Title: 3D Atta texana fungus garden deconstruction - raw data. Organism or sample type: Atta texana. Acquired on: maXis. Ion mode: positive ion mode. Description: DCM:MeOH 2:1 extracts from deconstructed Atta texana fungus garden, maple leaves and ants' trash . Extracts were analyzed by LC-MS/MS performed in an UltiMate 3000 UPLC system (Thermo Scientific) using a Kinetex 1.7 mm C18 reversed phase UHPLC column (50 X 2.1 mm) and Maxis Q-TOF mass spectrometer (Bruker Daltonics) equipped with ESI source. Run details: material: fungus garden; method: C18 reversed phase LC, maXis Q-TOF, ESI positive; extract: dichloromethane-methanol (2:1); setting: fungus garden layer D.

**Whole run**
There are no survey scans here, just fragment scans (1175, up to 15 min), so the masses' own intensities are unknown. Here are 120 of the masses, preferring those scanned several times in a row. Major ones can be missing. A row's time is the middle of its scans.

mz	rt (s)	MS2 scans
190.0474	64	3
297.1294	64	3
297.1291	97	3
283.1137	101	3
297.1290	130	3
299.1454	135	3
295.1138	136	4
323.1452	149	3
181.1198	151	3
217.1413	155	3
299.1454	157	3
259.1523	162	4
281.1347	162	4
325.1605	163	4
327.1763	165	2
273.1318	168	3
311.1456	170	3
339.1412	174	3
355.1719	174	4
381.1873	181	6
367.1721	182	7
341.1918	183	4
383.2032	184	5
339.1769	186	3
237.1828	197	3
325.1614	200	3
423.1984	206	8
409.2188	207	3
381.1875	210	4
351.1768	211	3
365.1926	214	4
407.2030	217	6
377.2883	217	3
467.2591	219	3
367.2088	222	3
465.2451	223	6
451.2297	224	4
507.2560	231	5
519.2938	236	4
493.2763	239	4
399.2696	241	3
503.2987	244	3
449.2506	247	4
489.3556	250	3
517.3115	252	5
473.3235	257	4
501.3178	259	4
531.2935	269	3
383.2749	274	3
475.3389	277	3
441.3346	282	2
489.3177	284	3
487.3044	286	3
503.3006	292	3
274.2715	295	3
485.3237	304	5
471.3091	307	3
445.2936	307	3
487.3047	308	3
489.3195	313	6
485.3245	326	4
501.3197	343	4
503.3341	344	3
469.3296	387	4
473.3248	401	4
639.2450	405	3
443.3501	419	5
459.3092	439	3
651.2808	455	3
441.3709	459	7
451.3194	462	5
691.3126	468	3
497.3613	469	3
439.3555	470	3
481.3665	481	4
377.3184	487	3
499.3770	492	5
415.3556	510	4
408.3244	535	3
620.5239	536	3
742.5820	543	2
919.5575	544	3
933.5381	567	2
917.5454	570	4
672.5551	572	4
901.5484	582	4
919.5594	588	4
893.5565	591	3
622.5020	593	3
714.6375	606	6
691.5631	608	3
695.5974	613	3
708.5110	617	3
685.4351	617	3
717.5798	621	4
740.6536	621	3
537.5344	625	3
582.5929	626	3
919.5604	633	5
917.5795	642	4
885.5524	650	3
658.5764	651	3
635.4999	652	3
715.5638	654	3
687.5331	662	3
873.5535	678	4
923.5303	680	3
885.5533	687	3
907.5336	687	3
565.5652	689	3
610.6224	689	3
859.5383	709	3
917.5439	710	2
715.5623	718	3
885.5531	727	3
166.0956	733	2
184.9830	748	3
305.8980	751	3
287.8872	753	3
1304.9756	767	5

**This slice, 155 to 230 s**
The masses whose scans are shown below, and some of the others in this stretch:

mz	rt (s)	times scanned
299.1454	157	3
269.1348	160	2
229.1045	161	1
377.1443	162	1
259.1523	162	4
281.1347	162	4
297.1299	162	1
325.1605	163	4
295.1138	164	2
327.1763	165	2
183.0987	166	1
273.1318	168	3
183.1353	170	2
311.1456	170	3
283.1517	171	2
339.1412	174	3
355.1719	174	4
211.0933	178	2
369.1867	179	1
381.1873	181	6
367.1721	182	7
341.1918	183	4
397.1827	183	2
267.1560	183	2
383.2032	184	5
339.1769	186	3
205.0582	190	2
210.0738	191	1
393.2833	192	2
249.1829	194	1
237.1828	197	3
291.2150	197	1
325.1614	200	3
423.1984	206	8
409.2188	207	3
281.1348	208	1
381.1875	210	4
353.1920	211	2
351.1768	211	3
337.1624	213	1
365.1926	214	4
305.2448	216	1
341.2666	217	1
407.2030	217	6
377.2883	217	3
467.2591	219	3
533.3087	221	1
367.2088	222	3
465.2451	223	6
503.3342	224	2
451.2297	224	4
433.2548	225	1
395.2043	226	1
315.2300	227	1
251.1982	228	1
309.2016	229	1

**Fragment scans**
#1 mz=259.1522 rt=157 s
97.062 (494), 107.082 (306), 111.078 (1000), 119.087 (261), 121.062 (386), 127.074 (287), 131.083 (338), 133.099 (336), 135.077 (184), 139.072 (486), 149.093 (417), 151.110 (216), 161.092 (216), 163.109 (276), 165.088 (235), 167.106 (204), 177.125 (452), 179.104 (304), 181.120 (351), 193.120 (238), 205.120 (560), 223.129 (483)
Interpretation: Ion formula probably C13H23O5+. A better scan would help confirm this. Some main peaks are unassigned, so the spectrum may be mixed.

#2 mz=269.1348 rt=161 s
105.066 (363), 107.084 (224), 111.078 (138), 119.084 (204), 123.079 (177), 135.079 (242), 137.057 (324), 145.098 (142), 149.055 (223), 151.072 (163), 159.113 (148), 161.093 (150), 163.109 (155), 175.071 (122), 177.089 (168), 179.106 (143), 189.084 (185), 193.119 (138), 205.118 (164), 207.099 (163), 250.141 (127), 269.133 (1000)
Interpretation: Precursor loses CH2O2 + H2O to 205.118. Small ions: 159.113 C7H15N2O2+.

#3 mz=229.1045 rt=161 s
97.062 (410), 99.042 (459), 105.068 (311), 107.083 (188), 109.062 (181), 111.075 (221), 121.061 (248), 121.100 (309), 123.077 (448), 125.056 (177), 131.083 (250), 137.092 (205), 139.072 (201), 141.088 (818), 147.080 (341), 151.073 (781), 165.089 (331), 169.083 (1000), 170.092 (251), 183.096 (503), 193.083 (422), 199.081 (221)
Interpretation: Ion formula probably C9H18NaO5+.
Peak assignments:
97.062 C4H10NaO+
99.042 C3H8NaO2+
109.062 C5H10NaO+
141.088 C6H14NaO2+
151.073 C7H12NaO2+
169.083 C7H14NaO3+

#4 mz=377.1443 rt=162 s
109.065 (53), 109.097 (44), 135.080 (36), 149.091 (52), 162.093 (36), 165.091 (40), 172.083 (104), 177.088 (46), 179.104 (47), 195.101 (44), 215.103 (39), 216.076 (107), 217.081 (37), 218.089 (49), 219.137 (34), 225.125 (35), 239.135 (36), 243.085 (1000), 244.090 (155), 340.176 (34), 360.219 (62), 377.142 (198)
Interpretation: Likely Riboflavin, Cc1cc2nc3c(=O)[nH]c(=O)nc-3n(CC(O)C(O)C(O)CO)c2cc1C (C17H20N4O6, [M+H]+). Likely class: Pteridines and derivatives.
Peak assignments:
109.065 C7H9O+
149.091 C5H13N2O3+
165.091 C10H13O2+
195.101 C11H15O3+
216.076 C11H10N3O2+
377.142 C17H21N4O6+ (precursor)
Chance of each structure for C17H20N4O6 [M+H]+:
0.76 Riboflavin, Cc1cc2nc3c(=O)[nH]c(=O)nc-3n(CC(O)C(O)C(O)CO)c2cc1C
0.04 Cc1cc2nc(-c3nnco3)c(=O)n(CC(O)C(O)C(O)CO)c2cc1C
0.03 C=c1nc2c(c(=O)[nH]1)=Nc1cc(C)c(O)cc1N2CC(O)C(O)C(O)CO
0.17 not listed

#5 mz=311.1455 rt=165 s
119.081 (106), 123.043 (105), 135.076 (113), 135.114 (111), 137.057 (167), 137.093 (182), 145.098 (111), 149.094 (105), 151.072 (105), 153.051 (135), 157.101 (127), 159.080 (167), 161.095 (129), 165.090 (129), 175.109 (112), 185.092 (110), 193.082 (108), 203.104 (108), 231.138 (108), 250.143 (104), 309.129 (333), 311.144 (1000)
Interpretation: Precursor loses C6H8O6 to 135.114. Small ions: 157.101 C12H13+, 119.081 C4H11N2O2+.

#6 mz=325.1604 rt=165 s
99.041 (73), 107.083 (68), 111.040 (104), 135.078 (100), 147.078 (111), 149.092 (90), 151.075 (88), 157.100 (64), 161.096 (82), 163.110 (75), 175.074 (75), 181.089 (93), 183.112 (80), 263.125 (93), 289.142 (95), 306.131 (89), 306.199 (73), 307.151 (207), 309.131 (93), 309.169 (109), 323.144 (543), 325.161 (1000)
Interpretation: Ion formula probably C15H26NaO6+. A better scan would help confirm this.
Peak assignments:
99.041 C3H8NaO2+
135.078 C7H12NaO+
147.078 C8H12NaO+
151.075 C9H11O2+
161.096 C11H13O+
163.110 C9H16NaO+
263.125 C13H20NaO4+
307.151 C15H24NaO5+
309.131 C14H22NaO6+
325.161 C15H26NaO6+ (precursor)

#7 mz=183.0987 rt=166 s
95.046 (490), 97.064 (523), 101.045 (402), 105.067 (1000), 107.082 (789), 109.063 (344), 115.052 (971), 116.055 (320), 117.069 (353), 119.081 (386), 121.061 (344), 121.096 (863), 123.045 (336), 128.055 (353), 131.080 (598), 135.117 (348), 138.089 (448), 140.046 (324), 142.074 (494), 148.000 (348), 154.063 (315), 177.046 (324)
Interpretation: Small ions: 119.081 C4H11N2O2+.

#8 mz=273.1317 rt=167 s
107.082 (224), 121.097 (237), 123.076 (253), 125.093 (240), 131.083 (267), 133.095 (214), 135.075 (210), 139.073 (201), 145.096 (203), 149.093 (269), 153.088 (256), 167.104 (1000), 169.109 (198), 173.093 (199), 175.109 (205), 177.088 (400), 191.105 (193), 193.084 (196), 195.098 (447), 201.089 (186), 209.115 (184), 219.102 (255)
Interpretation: Ion formula probably C13H21O6+. Another ion of the same compound would help confirm this. Some main peaks are unassigned, so the spectrum may be mixed.

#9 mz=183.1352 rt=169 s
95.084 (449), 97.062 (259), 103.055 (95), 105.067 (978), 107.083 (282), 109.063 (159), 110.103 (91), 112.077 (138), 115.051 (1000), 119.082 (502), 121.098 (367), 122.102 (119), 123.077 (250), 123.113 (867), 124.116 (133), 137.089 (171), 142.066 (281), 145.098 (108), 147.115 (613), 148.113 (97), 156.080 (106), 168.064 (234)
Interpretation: Precursor loses 2 H2O to 147.115, C2H4O2 to 123.113.

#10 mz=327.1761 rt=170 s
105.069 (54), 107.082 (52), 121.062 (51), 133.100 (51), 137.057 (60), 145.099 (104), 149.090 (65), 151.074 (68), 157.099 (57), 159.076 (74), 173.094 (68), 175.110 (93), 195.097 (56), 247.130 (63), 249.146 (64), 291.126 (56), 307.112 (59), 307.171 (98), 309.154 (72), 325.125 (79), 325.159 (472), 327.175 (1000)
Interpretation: Precursor loses HF to 307.171. Small ions: 107.082 C3H11N2O2+, 105.069 C8H9+.

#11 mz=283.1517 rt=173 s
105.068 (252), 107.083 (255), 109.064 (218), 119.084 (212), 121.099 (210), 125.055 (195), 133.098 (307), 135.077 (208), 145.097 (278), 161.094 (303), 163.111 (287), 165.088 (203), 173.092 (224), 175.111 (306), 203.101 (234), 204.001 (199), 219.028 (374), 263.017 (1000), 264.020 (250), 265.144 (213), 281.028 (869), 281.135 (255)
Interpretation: Unknown.

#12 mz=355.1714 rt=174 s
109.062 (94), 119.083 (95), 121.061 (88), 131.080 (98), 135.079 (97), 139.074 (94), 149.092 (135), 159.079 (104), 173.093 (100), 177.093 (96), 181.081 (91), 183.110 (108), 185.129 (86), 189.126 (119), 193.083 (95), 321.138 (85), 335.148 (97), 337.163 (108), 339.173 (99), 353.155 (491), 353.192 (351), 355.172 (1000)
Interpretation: Small ions: 149.092 C5H13N2O3+.

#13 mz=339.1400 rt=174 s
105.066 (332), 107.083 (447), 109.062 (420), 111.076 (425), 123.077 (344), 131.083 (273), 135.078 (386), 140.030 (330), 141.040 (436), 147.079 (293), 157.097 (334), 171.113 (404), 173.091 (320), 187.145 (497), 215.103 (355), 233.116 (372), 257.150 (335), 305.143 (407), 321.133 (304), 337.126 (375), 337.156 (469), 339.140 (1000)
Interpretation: Ion formula probably C15H24NaO7+. A better scan would help confirm this.

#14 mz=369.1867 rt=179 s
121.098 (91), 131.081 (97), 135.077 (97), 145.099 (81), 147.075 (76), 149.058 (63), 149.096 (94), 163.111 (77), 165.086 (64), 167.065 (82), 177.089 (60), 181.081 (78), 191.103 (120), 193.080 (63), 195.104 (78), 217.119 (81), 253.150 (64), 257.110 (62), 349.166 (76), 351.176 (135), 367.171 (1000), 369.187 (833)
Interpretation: Precursor loses H2O to 351.176. Small ions: 131.081 C5H11N2O2+.

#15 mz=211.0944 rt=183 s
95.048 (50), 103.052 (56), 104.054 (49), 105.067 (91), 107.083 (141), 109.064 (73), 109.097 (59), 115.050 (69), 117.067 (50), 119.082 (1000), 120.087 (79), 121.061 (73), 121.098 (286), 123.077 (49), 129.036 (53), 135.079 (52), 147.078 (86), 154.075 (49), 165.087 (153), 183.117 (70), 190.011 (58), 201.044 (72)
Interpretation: Ion formula probably C9H16NaO4+. A better scan would help confirm this.
Peak assignments:
109.064 C7H9O+
123.077 C6H12NaO+
135.079 C9H11O+
147.078 C8H12NaO+
165.087 C8H14NaO2+

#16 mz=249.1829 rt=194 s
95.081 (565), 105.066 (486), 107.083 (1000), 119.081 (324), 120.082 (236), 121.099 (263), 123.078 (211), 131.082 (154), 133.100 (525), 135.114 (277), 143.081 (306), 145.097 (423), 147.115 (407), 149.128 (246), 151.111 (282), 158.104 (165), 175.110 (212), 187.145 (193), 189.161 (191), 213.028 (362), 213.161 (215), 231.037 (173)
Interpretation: Precursor loses 2 H2O to 213.161, C2H4O2 to 189.161. Small ions: 105.066 C3H9N2O2+.

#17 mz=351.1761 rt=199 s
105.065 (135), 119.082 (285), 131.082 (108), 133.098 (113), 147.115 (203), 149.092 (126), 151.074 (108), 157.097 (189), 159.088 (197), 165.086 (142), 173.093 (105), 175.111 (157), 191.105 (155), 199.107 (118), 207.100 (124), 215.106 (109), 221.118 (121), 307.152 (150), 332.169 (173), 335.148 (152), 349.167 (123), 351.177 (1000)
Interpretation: Ion formula probably C17H28NaO6+. A better scan would help confirm this.

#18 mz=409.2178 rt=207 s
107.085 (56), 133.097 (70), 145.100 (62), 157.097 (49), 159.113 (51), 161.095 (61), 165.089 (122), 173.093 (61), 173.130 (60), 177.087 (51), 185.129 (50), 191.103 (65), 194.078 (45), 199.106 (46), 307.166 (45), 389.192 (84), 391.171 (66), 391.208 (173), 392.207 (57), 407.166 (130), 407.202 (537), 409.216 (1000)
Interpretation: Precursor loses H2O to 391.208. Formula candidates: C17H33N2O9+, score 0.60. The first would be C17H32N2O9 as [M+H]+. Under C17H33N2O9+: assigned ions: 391.208 C17H31N2O8+, 307.166 C16H23N2O4+, 191.103 C7H15N2O4+, 185.129 C9H17N2O2+, 177.087 C6H13N2O4+, 173.093 C7H13N2O3+, 161.095 C11H13O+, 159.113 C7H15N2O2+, 157.097 C7H13N2O2+, 107.085 C8H11+.

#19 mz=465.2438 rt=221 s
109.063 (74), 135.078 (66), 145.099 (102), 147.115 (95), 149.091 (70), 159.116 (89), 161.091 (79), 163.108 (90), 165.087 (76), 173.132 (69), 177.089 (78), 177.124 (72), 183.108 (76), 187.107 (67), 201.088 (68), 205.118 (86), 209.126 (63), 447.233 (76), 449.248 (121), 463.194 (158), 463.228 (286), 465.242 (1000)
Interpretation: Precursor loses H2O to 447.233. Small ions: 173.132 C13H17+, 163.108 C6H15N2O3+, 161.091 C6H13N2O3+, 159.116 C12H15+.

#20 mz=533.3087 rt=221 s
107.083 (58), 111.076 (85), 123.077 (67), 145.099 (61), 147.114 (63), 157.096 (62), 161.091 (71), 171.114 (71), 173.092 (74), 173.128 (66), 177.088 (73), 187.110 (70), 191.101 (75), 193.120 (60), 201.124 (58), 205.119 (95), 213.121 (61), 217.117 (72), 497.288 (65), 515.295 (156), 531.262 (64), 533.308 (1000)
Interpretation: Ion formula probably C28H46NaO8+.

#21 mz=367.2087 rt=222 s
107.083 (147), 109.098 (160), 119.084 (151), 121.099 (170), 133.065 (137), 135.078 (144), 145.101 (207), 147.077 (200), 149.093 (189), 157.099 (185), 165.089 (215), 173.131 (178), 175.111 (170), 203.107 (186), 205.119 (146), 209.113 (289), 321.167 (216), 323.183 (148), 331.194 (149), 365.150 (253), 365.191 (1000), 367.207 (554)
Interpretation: Precursor loses C2H6O to 321.167.

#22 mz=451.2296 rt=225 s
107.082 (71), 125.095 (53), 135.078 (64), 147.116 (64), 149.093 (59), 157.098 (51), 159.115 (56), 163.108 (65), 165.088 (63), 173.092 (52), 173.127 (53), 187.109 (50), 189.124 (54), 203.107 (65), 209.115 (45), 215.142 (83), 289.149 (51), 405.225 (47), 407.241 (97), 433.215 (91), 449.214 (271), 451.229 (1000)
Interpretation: Ion formula probably C22H36NaO8+.
Peak assignments:
135.078 C7H12NaO+
149.093 C8H14NaO+
165.088 C8H14NaO2+
187.109 C11H16NaO+
189.124 C11H18NaO+
203.107 C13H15O2+
209.115 C10H18NaO3+
215.142 C15H19O+
405.225 C21H34NaO6+
407.241 C21H36NaO6+
451.229 C22H36NaO8+ (precursor)

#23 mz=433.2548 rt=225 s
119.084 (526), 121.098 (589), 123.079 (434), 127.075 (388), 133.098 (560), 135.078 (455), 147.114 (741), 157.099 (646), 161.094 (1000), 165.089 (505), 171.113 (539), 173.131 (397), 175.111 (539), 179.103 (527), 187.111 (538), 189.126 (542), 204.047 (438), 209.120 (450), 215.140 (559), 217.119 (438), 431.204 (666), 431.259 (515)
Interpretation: Ion formula probably C23H38NaO6+.
Peak assignments:
127.075 C7H11O2+
135.078 C7H12NaO+
161.094 C9H14NaO+
165.089 C8H14NaO2+
175.111 C12H15O+
187.111 C13H15O+
189.126 C11H18NaO+
215.140 C13H20NaO+
217.119 C12H18NaO2+

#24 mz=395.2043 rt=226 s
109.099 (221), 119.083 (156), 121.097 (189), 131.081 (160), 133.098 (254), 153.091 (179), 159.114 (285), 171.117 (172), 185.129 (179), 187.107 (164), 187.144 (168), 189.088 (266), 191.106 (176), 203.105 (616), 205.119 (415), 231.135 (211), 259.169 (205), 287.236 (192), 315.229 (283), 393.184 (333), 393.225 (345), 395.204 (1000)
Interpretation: Ion formula probably C21H31O7+. A better scan would help confirm this. Some main peaks are unassigned, so the spectrum may be mixed.

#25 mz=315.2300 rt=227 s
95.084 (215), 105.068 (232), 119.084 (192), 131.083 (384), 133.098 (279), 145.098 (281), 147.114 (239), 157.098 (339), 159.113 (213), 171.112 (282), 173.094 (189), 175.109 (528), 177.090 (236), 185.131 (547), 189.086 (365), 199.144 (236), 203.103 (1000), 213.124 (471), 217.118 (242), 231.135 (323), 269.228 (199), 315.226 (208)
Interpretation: The ion is C21H31O2+. A better scan would help confirm this. Some main peaks are unassigned, so the spectrum may be mixed.

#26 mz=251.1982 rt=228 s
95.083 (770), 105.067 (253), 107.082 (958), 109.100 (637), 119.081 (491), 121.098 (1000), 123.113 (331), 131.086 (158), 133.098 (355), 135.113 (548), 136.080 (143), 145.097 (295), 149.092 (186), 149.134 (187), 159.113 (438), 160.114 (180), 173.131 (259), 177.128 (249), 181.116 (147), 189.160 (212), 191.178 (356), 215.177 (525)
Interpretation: Ion formula probably C14H28NaO2+. Another ion of the same compound would help confirm this.

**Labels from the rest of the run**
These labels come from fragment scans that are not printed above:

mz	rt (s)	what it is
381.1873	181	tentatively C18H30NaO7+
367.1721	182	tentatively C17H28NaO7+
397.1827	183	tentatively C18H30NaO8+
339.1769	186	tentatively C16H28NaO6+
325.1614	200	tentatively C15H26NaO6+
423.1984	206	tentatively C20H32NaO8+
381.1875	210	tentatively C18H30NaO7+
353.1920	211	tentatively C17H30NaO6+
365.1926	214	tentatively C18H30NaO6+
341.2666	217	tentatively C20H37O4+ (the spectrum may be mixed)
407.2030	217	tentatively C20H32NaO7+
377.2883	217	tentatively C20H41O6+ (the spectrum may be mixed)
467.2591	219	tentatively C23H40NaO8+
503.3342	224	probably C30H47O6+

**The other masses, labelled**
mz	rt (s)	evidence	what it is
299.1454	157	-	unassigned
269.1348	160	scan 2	unassigned
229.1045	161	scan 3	tentatively C9H18NaO5+
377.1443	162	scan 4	likely Riboflavin, C17H20N4O6 [M+H]+
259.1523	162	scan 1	tentatively C13H23O5+ (the spectrum may be mixed)
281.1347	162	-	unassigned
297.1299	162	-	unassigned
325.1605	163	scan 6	tentatively C15H26NaO6+
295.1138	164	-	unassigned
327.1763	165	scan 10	unassigned
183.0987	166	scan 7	unassigned
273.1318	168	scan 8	tentatively C13H21O6+ (the spectrum may be mixed)
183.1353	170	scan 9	unassigned
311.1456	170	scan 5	unassigned
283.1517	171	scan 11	unassigned
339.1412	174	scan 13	tentatively C15H24NaO7+
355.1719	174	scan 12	unassigned
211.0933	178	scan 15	tentatively C9H16NaO4+
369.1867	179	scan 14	unassigned
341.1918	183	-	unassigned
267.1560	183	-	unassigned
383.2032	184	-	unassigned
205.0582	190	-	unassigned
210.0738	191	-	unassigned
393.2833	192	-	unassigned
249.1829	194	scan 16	unassigned
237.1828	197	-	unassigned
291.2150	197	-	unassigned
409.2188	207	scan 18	unassigned
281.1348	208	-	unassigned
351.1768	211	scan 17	tentatively C17H28NaO6+
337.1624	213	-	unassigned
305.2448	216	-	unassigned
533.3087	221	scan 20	tentatively C28H46NaO8+
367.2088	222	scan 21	unassigned
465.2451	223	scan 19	unassigned
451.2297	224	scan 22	tentatively C22H36NaO8+
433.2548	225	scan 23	tentatively C23H38NaO6+
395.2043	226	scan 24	tentatively C21H31O7+ (the spectrum may be mixed)
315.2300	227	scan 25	probably C21H31O2+ (the spectrum may be mixed)
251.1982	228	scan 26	tentatively C14H28NaO2+
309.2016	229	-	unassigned